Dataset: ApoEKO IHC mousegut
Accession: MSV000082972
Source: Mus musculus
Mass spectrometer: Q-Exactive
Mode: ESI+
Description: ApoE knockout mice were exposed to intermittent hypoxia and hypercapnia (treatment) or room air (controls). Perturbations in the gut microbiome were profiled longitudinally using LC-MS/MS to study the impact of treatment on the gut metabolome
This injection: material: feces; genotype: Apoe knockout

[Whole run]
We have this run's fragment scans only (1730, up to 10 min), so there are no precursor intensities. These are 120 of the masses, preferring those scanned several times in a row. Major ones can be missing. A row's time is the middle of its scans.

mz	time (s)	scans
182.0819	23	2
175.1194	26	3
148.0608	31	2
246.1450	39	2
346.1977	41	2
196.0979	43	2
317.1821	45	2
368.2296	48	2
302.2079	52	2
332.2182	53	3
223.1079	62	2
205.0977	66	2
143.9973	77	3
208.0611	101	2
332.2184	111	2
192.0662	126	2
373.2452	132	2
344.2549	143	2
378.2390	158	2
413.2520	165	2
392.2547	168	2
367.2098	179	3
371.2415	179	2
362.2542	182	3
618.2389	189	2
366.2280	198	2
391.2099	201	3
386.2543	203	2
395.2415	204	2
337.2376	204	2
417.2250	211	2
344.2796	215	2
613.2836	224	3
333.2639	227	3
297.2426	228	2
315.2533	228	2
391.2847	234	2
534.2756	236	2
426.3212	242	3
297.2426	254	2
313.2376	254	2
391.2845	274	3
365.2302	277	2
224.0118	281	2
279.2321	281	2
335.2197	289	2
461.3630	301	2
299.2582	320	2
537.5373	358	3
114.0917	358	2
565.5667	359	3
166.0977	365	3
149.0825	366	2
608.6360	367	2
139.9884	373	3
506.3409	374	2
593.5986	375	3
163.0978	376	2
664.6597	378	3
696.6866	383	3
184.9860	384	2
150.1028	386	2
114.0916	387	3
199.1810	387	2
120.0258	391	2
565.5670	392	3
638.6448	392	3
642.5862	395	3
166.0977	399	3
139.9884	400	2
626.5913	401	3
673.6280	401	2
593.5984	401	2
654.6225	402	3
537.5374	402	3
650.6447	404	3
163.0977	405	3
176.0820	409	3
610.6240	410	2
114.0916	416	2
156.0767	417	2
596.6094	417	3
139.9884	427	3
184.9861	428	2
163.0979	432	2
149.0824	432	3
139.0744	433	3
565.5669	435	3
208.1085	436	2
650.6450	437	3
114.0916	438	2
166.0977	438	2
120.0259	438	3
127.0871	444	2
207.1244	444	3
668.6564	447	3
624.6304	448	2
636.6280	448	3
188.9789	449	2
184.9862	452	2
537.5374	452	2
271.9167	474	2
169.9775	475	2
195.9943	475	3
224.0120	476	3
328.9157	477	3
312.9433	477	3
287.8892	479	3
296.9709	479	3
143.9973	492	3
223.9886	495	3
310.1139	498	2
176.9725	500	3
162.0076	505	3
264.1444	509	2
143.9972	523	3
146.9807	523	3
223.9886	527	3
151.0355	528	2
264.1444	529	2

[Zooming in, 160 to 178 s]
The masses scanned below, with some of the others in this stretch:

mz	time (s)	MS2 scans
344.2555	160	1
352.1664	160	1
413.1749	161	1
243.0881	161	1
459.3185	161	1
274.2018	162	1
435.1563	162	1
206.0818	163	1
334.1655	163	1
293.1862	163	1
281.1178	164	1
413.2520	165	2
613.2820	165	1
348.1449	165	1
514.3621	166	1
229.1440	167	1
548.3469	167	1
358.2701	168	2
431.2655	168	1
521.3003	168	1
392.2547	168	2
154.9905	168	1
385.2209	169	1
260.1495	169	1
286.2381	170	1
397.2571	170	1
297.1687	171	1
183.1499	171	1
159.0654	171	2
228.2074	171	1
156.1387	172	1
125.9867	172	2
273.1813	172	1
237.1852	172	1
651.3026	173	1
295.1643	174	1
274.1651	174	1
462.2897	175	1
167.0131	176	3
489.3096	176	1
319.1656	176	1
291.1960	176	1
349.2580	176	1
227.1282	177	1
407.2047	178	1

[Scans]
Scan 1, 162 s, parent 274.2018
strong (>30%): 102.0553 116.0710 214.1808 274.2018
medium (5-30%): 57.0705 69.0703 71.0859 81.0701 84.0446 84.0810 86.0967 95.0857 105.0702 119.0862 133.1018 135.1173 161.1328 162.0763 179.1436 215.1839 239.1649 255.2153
Likely formula C14H27NO4 ([M+H]+, ion C14H28NO4+). Estimated probability 0.84. Class: Carboxylic acids and derivatives.
Peaks: 274.2018: precursor | 239.1649: C14H23O3+ (loss of H2O + NH3) | 214.1808: C12H24NO2+ (loss of C2H4O2) | 179.1436: C12H19O+ | 162.0763: C6H12NO4+ | 161.1328: C12H17+ | 135.1173: C10H15+ | 133.1018: C10H13+ | 119.0862: C9H11+ | 116.0710: C5H10NO2+ | 105.0702: C8H9+ | 102.0553: C4H8NO2+ | 95.0857: C7H11+ | 86.0967: C5H12N+ | 84.0810: C5H10N+ | 84.0446: C4H6NO+ | 81.0701: C6H9+ | 71.0859: C5H11+ | 69.0703: C5H9+ | 57.0705: C4H9+

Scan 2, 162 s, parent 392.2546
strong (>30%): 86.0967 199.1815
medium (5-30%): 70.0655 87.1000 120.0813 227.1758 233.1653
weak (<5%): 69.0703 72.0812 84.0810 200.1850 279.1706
[M+H]+ of C21H33N3O4; a weak lead is Leu-Leu-Phe, CC(C)CC(N)C(=O)NC(CC(C)C)C(=O)NC(Cc1ccccc1)C(=O)O or something close to it. Estimated probability 0.52. Class: Polypeptides.
Structure candidates for C21H33N3O4 [M+H]+, most likely first: Leu-Leu-Phe, CC(C)CC(N)C(=O)NC(CC(C)C)C(=O)NC(Cc1ccccc1)C(=O)O: 0.21 | Ile-Leu-Phe, CCC(C)C(N)C(=O)NC(CC(C)C)C(=O)NC(Cc1ccccc1)C(=O)O: 0.05 | Leu-Ile-Phe, CCC(C)C(NC(=O)C(N)CC(C)C)C(=O)NC(Cc1ccccc1)C(=O)O: 0.05 | Ile-Ile-Phe, CCC(C)C(N)C(=O)NC(C(=O)NC(Cc1ccccc1)C(=O)O)C(C)CC: 0.04 | none of these: 0.65
Peaks: 233.1653: C14H21N2O+ | 227.1758: C12H23N2O2+ | 199.1815: C11H23N2O+ | 120.0813: C8H10N+ | 86.0967: C5H12N+ | 72.0812: C4H10N+ | 70.0655: C4H8N+

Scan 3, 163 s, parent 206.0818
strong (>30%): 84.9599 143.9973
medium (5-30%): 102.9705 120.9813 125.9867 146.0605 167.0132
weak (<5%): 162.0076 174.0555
Likely calcium adduct ion: CaC5H16N3O3+. Estimated probability 0.82.

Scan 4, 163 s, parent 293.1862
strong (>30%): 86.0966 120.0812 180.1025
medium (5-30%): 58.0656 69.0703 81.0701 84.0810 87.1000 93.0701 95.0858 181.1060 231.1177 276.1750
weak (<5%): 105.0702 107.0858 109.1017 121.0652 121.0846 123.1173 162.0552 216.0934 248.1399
[M+H]+ of C16H24N2O3; a weak lead is COC(=O)C(Cc1ccccc1)NC(=O)C(N)CC(C)C or something close to it. Estimated probability 0.65. Class: Carboxylic acids and derivatives.
Peaks: 180.1025: C10H14NO2+ | 120.0812: C8H10N+ | 107.0858: C8H11+ | 105.0702: C8H9+ | 95.0858: C7H11+ | 93.0701: C7H9+ | 86.0966: C5H12N+ | 84.0810: C5H10N+ | 81.0701: C6H9+ | 69.0703: C5H9+ | 58.0656: C3H8N+

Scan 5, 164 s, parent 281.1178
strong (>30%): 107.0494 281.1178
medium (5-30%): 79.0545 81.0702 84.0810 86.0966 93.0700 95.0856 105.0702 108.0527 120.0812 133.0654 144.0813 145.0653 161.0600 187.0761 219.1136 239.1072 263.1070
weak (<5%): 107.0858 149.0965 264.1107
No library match. No confident formula. Mass differences fit H2O to 263.1070, C2H2O to 239.1072. Low-mass fragments fit 149.0965 C10H13O+, 144.0813 C10H10N+, 120.0812 C8H10N+, 107.0858 C8H11+, 107.0494 C7H7O+, 105.0702 C8H9+, 95.0856 C7H11+, 93.0700 C7H9+, 86.0966 C5H12N+, 84.0810 C5H10N+, 81.0702 C6H9+, 79.0545 C6H7+.

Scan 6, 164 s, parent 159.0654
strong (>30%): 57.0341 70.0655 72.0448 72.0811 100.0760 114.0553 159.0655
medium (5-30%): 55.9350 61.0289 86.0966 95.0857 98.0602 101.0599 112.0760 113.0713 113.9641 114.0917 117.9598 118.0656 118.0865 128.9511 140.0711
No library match. No confident formula. Low-mass fragments fit 114.0553 C5H8NO2+, 113.0713 C5H9N2O+, 101.0599 C5H9O2+, 98.0602 C5H8NO+, 61.0289 C2H5O2+, 57.0341 C3H5O+.

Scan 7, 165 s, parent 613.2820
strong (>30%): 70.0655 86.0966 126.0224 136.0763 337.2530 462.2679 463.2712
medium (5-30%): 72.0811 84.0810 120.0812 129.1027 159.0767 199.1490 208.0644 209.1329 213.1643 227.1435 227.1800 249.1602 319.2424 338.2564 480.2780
Ion formula C26H49N2O10S2+; adduct and structure open. Estimated probability 0.91. Class: Steroids and steroid derivatives.
Peaks: 249.1602: C14H21N2O2+ | 227.1800: C17H23+ | 227.1435: C16H19O+ | 213.1643: C16H21+ | 208.0644: C7H14NO4S+ | 199.1490: C15H19+ | 159.0767: C6H11N2O3+ | 136.0763: C8H10NO+ | 129.1027: C6H13N2O+ | 126.0224: C2H8NO3S+ | 120.0812: C8H10N+ | 86.0966: C5H12N+ | 84.0810: C5H10N+ | 72.0811: C4H10N+ | 70.0655: C4H8N+

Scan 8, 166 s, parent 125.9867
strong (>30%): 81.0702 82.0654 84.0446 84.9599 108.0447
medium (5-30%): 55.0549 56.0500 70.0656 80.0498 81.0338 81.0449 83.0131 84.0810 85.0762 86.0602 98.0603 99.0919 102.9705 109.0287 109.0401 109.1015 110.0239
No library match. No confident formula.

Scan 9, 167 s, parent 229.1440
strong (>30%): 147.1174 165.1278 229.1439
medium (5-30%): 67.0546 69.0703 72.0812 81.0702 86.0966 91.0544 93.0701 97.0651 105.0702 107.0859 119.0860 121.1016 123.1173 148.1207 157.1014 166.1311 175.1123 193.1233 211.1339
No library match. No confident formula. Mass differences fit 2 H2O to 193.1233, 3 H2O to 175.1123, CH2O2 + H2O to 165.1278. Low-mass fragments fit 165.1278 C11H17O+, 123.1173 C9H15+, 121.1016 C9H13+, 107.0859 C8H11+, 97.0651 C6H9O+, 93.0701 C7H9+, 86.0966 C5H12N+, 81.0702 C6H9+, 72.0812 C4H10N+, 69.0703 C5H9+, 67.0546 C5H7+.

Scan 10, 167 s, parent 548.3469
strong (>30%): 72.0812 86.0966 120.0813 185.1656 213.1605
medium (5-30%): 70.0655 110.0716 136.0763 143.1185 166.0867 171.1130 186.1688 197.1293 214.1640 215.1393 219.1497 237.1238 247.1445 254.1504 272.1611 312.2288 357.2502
Likely formula C28H45N5O6 ([M+H]+, ion C28H46N5O6+). Estimated probability 0.85.
Peaks: 357.2502: C17H33N4O4+ | 312.2288: C16H30N3O3+ | 272.1611: C12H22N3O4+ | 254.1504: C12H20N3O3+ | 247.1445: C14H19N2O2+ | 237.1238: C12H17N2O3+ | 219.1497: C13H19N2O+ | 215.1393: C10H19N2O3+ | 213.1605: C11H21N2O2+ | 197.1293: C10H17N2O2+ | 185.1656: C10H21N2O+ | 171.1130: C8H15N2O2+ | 166.0867: C9H12NO2+ | 143.1185: C7H15N2O+ | 136.0763: C8H10NO+ | 120.0813: C8H10N+ | 110.0716: C5H8N3+ | 86.0966: C5H12N+ | 72.0812: C4H10N+ | 70.0655: C4H8N+

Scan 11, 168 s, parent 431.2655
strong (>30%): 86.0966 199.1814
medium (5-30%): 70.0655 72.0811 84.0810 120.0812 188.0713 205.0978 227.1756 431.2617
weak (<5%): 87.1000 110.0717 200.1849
Likely formula C23H34N4O4 ([M+H]+, ion C23H35N4O4+). Estimated probability 0.98.
Structure candidates for C23H34N4O4 [M+H]+, most likely first: CC(C)CC(N)C(=O)NC(CC(C)C)C(=O)NC(Cc1c[nH]c2ccccc12)C(=O)O: 0.17 | CCC(C)C(N)C(=O)NC(CC(C)C)C(=O)NC(Cc1c[nH]c2ccccc12)C(=O)O: 0.12 | CCC(C)C(NC(=O)C(N)CC(C)C)C(=O)NC(Cc1c[nH]c2ccccc12)C(=O)O: 0.10 | CCC(C)C(N)C(=O)NC(C(=O)NC(Cc1c[nH]c2ccccc12)C(=O)O)C(C)CC: 0.08 | none of these: 0.53
Peaks: 431.2617: precursor | 227.1756: C12H23N2O2+ | 205.0978: C11H13N2O2+ | 199.1814: C11H23N2O+ | 188.0713: C11H10NO2+ | 120.0812: C8H10N+ | 86.0966: C5H12N+ | 84.0810: C5H10N+ | 72.0811: C4H10N+ | 70.0655: C4H8N+

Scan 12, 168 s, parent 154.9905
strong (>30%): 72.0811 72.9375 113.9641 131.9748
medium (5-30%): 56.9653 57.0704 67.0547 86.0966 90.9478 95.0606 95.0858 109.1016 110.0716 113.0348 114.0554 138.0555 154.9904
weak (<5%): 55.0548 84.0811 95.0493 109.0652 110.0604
Likely iron adduct ion: FeC4H7N2O+. Estimated probability 0.94.

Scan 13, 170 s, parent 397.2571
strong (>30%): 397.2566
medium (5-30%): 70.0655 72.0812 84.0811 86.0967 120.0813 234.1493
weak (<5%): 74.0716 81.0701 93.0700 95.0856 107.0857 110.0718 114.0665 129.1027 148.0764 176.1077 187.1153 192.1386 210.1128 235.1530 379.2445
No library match. Ranked ion formulas (unconfirmed): C18H33N6O4+ 0.32. Low-mass fragments fit 129.1027 C6H13N2O+, 120.0813 C8H10N+, 114.0665 C4H8N3O+, 110.0718 C5H8N3+, 107.0857 C8H11+, 95.0856 C7H11+, 93.0700 C7H9+, 86.0967 C5H12N+, 84.0811 C5H10N+, 81.0701 C6H9+, 74.0716 C2H8N3+, 72.0812 C4H10N+, 70.0655 C4H8N+.

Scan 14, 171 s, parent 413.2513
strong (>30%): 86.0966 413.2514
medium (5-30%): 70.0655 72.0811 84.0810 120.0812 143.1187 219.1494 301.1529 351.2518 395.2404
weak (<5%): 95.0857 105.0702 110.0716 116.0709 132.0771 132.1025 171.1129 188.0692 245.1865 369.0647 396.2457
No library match. Ranked ion formulas (unconfirmed): C18H33N6O5+ 0.46. Mass differences fit H2O to 395.2404. Low-mass fragments fit 143.1187 C7H15N2O+, 132.1025 C6H14NO2+, 120.0812 C8H10N+, 116.0709 C5H10NO2+, 110.0716 C5H8N3+, 105.0702 C8H9+, 95.0857 C7H11+, 86.0966 C5H12N+, 84.0810 C5H10N+, 72.0811 C4H10N+, 70.0655 C4H8N+.

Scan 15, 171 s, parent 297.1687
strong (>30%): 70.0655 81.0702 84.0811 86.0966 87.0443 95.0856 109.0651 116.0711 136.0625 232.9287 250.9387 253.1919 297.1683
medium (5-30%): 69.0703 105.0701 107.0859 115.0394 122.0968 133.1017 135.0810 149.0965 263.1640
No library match. No confident formula. Low-mass fragments fit 149.0965 C10H13O+, 135.0810 C9H11O+, 133.1017 C10H13+, 122.0968 C8H12N+, 116.0711 C5H10NO2+, 115.0394 C5H7O3+, 109.0651 C7H9O+, 107.0859 C8H11+, 105.0701 C8H9+, 95.0856 C7H11+, 87.0443 C4H7O2+, 86.0966 C5H12N+, 84.0811 C5H10N+, 81.0702 C6H9+, 70.0655 C4H8N+, 69.0703 C5H9+.

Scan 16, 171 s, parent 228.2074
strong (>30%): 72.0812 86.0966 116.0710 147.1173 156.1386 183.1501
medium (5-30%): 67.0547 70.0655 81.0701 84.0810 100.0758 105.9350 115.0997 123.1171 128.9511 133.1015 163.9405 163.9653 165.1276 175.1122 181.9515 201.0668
Best ion formula, uncertain: C12H26N3O+. This spectrum alone may not be enough to confirm it. Estimated probability 0.80.
Peaks: 183.1501: C10H19N2O+ (loss of C2H7N) | 156.1386: C9H18NO+ (loss of C3H8N2) | 123.1171: C9H15+ | 100.0758: C5H10NO+ | 86.0966: C5H12N+ | 84.0810: C5H10N+ | 81.0701: C6H9+ | 72.0812: C4H10N+ | 70.0655: C4H8N+ | 67.0547: C5H7+

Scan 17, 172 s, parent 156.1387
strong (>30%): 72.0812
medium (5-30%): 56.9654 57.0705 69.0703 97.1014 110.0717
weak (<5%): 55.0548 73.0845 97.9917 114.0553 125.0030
Likely formula C9H17NO ([M+H]+, ion C9H18NO+). Estimated probability 0.71.
Structure candidates, most likely first: Imagabalin, CCCC(C)CC(N)CC(=O)O as [M+H-H2O]+: 0.08 | 5-amino-2,6-dimethylhept-2-en-4-one, CC(C)=CC(=O)C(N)C(C)C as [M+H]+: 0.05 | none of these: 0.87
Peaks: 97.1014: C7H13+ (loss of C2H5NO) | 72.0812: C4H10N+ (loss of C5H8O) | 69.0703: C5H9+ (loss of C4H9NO) | 57.0705: C4H9+ (loss of C5H9NO) | 55.0548: C4H7+

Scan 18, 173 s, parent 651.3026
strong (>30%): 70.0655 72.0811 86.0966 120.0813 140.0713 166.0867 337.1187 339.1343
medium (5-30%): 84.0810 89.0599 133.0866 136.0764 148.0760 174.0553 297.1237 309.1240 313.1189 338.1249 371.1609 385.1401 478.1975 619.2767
Likely formula C34H42N4O9 ([M+H]+, ion C34H43N4O9+). Estimated probability 0.83.
Peaks: 619.2767: C33H39N4O8+ (loss of CH4O) | 478.1975: C26H28N3O6+ | 385.1401: C20H21N2O6+ | 371.1609: C20H23N2O5+ | 339.1343: C19H19N2O4+ | 337.1187: C19H17N2O4+ | 313.1189: C17H17N2O4+ | 309.1240: C18H17N2O3+ | 297.1237: C17H17N2O3+ | 174.0553: C10H8NO2+ | 166.0867: C9H12NO2+ | 148.0760: C9H10NO+ | 140.0713: C7H10NO2+ | 136.0764: C8H10NO+ | 120.0813: C8H10N+ | 86.0966: C5H12N+ | 84.0810: C5H10N+ | 72.0811: C4H10N+ | 70.0655: C4H8N+

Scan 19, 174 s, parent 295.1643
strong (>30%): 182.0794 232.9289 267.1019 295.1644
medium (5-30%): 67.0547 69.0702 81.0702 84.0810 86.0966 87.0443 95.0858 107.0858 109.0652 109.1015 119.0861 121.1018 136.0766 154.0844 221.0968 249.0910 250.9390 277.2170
Best ion formula, uncertain: C13H24N2NaO4+. Another ion of the same compound would help confirm this. Estimated probability 0.67.
Peaks: 295.1644: precursor | 182.0794: C7H13NNaO3+ | 154.0844: C6H13NNaO2+ | 136.0766: C8H10NO+ | 121.1018: C9H13+ | 119.0861: C9H11+ | 109.1015: C8H13+ | 109.0652: C7H9O+ | 107.0858: C8H11+ | 95.0858: C7H11+ | 87.0443: C4H7O2+ | 86.0966: C5H12N+ | 84.0810: C5H10N+ | 81.0702: C6H9+ | 69.0702: C5H9+ | 67.0547: C5H7+

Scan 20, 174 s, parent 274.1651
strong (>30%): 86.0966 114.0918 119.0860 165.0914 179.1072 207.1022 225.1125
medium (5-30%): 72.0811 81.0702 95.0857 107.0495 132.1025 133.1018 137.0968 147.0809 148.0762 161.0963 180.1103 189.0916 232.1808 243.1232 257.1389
Best ion formula, uncertain: C13H24NO5+. This spectrum alone may not be enough to confirm it. Estimated probability 0.60.
Peaks: 257.1389: C13H21O5+ (loss of NH3) | 243.1232: C12H19O5+ (loss of CH5N) | 225.1125: C12H17O4+ | 207.1022: C12H15O3+ | 189.0916: C12H13O2+ | 179.1072: C11H15O2+ | 165.0914: C10H13O2+ | 161.0963: C11H13O+ | 148.0762: C9H10NO+ | 147.0809: C10H11O+ | 137.0968: C9H13O+ | 133.1018: C10H13+ | 132.1025: C6H14NO2+ | 119.0860: C9H11+ | 114.0918: C6H12NO+ | 107.0495: C7H7O+ | 95.0857: C7H11+ | 86.0966: C5H12N+ | 81.0702: C6H9+ | 72.0811: C4H10N+

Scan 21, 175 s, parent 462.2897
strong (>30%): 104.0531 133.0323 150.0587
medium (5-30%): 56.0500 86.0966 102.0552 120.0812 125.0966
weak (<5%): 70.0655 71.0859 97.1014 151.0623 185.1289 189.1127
Best ion formula, uncertain: C23H44NO6S+. A better scan would help confirm this. Estimated probability 0.70.
Peaks: 189.1127: C9H17O4+ | 150.0587: C5H12NO2S+ | 133.0323: C5H9O2S+ | 125.0966: C8H13O+ | 120.0812: C8H10N+ | 104.0531: C4H10NS+ | 102.0552: C4H8NO2+ | 97.1014: C7H13+ | 86.0966: C5H12N+ | 56.0500: C3H6N+

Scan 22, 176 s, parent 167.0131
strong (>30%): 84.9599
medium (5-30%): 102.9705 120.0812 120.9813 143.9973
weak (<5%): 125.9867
Likely calcium adduct ion: CaC5H7N2O2+. Estimated probability 0.86.

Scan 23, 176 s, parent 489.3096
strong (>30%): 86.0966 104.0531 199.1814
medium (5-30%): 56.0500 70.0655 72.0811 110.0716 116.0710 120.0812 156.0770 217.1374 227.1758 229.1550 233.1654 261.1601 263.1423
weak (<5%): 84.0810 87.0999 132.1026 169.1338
Best ion formula, uncertain: C26H41N4O5+. Estimated probability 0.85. Class: Polypeptides. A better scan would help confirm this.
Peaks: 263.1423: C17H17N3+• | 261.1601: C15H21N2O2+ | 233.1654: C14H21N2O+ | 229.1550: C11H21N2O3+ | 227.1758: C12H23N2O2+ | 199.1814: C11H23N2O+ | 156.0770: C6H10N3O2+ | 120.0812: C8H10N+ | 116.0710: C5H10NO2+ | 110.0716: C5H8N3+ | 86.0966: C5H12N+ | 84.0810: C5H10N+ | 72.0811: C4H10N+ | 70.0655: C4H8N+ | 56.0500: C3H6N+

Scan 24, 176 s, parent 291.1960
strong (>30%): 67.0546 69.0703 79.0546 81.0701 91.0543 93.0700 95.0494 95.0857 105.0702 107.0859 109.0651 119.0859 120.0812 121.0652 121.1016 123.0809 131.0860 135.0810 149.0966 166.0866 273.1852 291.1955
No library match. No confident formula. Mass differences fit H2O to 273.1852. Low-mass fragments fit 149.0966 C10H13O+, 135.0810 C9H11O+, 131.0860 C10H11+, 123.0809 C8H11O+, 121.1016 C9H13+, 121.0652 C8H9O+, 119.0859 C9H11+, 109.0651 C7H9O+, 107.0859 C8H11+, 105.0702 C8H9+, 95.0857 C7H11+, 95.0494 C6H7O+, 93.0700 C7H9+, 91.0543 C7H7+, 81.0701 C6H9+, 79.0546 C6H7+, 69.0703 C5H9+, 67.0546 C5H7+.

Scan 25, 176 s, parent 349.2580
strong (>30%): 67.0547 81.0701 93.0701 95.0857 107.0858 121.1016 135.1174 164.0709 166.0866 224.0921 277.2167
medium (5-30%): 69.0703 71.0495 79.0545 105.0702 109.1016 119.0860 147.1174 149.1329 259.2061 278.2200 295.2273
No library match. No confident formula. Mass differences fit 3 H2O to 295.2273. Low-mass fragments fit 149.1329 C11H17+, 147.1174 C11H15+, 135.1174 C10H15+, 121.1016 C9H13+, 119.0860 C9H11+, 109.1016 C8H13+, 107.0858 C8H11+, 105.0702 C8H9+, 95.0857 C7H11+, 93.0701 C7H9+, 81.0701 C6H9+, 79.0545 C6H7+, 71.0495 C4H7O+, 69.0703 C5H9+, 67.0547 C5H7+.

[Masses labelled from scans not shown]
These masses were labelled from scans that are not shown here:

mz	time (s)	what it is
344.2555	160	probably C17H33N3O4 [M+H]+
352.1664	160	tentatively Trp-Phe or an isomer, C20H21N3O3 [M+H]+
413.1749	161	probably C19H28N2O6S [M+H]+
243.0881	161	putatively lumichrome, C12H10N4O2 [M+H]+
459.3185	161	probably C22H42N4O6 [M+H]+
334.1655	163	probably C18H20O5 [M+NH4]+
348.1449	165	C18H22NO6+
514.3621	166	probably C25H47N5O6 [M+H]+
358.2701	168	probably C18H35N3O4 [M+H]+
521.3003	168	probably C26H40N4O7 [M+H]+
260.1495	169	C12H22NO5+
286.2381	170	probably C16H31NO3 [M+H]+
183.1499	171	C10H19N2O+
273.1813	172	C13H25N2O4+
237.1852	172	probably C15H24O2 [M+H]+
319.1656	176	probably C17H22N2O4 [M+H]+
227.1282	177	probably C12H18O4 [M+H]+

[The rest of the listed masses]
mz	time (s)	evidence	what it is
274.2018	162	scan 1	probably C14H27NO4 [M+H]+
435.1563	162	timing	probably [M+Na]+ of the molecule that gives 413.1749 (C19H28N2O6S)
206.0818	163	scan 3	probably a calcium adduct ion
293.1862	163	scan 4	tentatively COC(=O)C(Cc1ccccc1)NC(=O)C(N)CC(C)C or an isomer, C16H24N2O3 [M+H]+
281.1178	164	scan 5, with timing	probably [M+H-2H2O]+ of the molecule that gives 334.1655 (C18H20O5)
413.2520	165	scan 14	unknown
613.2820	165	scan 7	C26H49N2O10S2+
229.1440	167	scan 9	unknown
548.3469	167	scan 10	probably C28H45N5O6 [M+H]+
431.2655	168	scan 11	probably C23H34N4O4 [M+H]+
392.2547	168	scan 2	tentatively Leu-Leu-Phe or an isomer, C21H33N3O4 [M+H]+
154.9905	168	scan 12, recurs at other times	probably an iron adduct ion (perhaps background, or a peak's tail)
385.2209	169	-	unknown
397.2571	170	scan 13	unknown
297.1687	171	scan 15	unknown
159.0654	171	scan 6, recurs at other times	unknown (perhaps background, or a peak's tail)
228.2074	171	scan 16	tentatively C12H26N3O+
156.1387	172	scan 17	probably C9H17NO [M+H]+
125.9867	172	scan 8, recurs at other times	unknown (perhaps background, or a peak's tail)
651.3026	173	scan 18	probably C34H42N4O9 [M+H]+
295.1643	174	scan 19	tentatively C13H24N2NaO4+
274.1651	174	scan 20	tentatively C13H24NO5+
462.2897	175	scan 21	tentatively C23H44NO6S+
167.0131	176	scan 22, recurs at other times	probably a calcium adduct ion (perhaps background, or a peak's tail)
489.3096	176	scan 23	tentatively C26H41N4O5+
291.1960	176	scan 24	unknown
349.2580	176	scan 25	unknown
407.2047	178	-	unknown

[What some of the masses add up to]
- At 161 s, 2 masses probably come from one molecule, C19H28N2O6S: 413.1749 [M+H]+ and 435.1563 [M+Na]+.
- At 163 s, 2 masses probably come from one molecule, C18H20O5: 334.1655 [M+NH4]+ and 281.1178 [M+H-2H2O]+.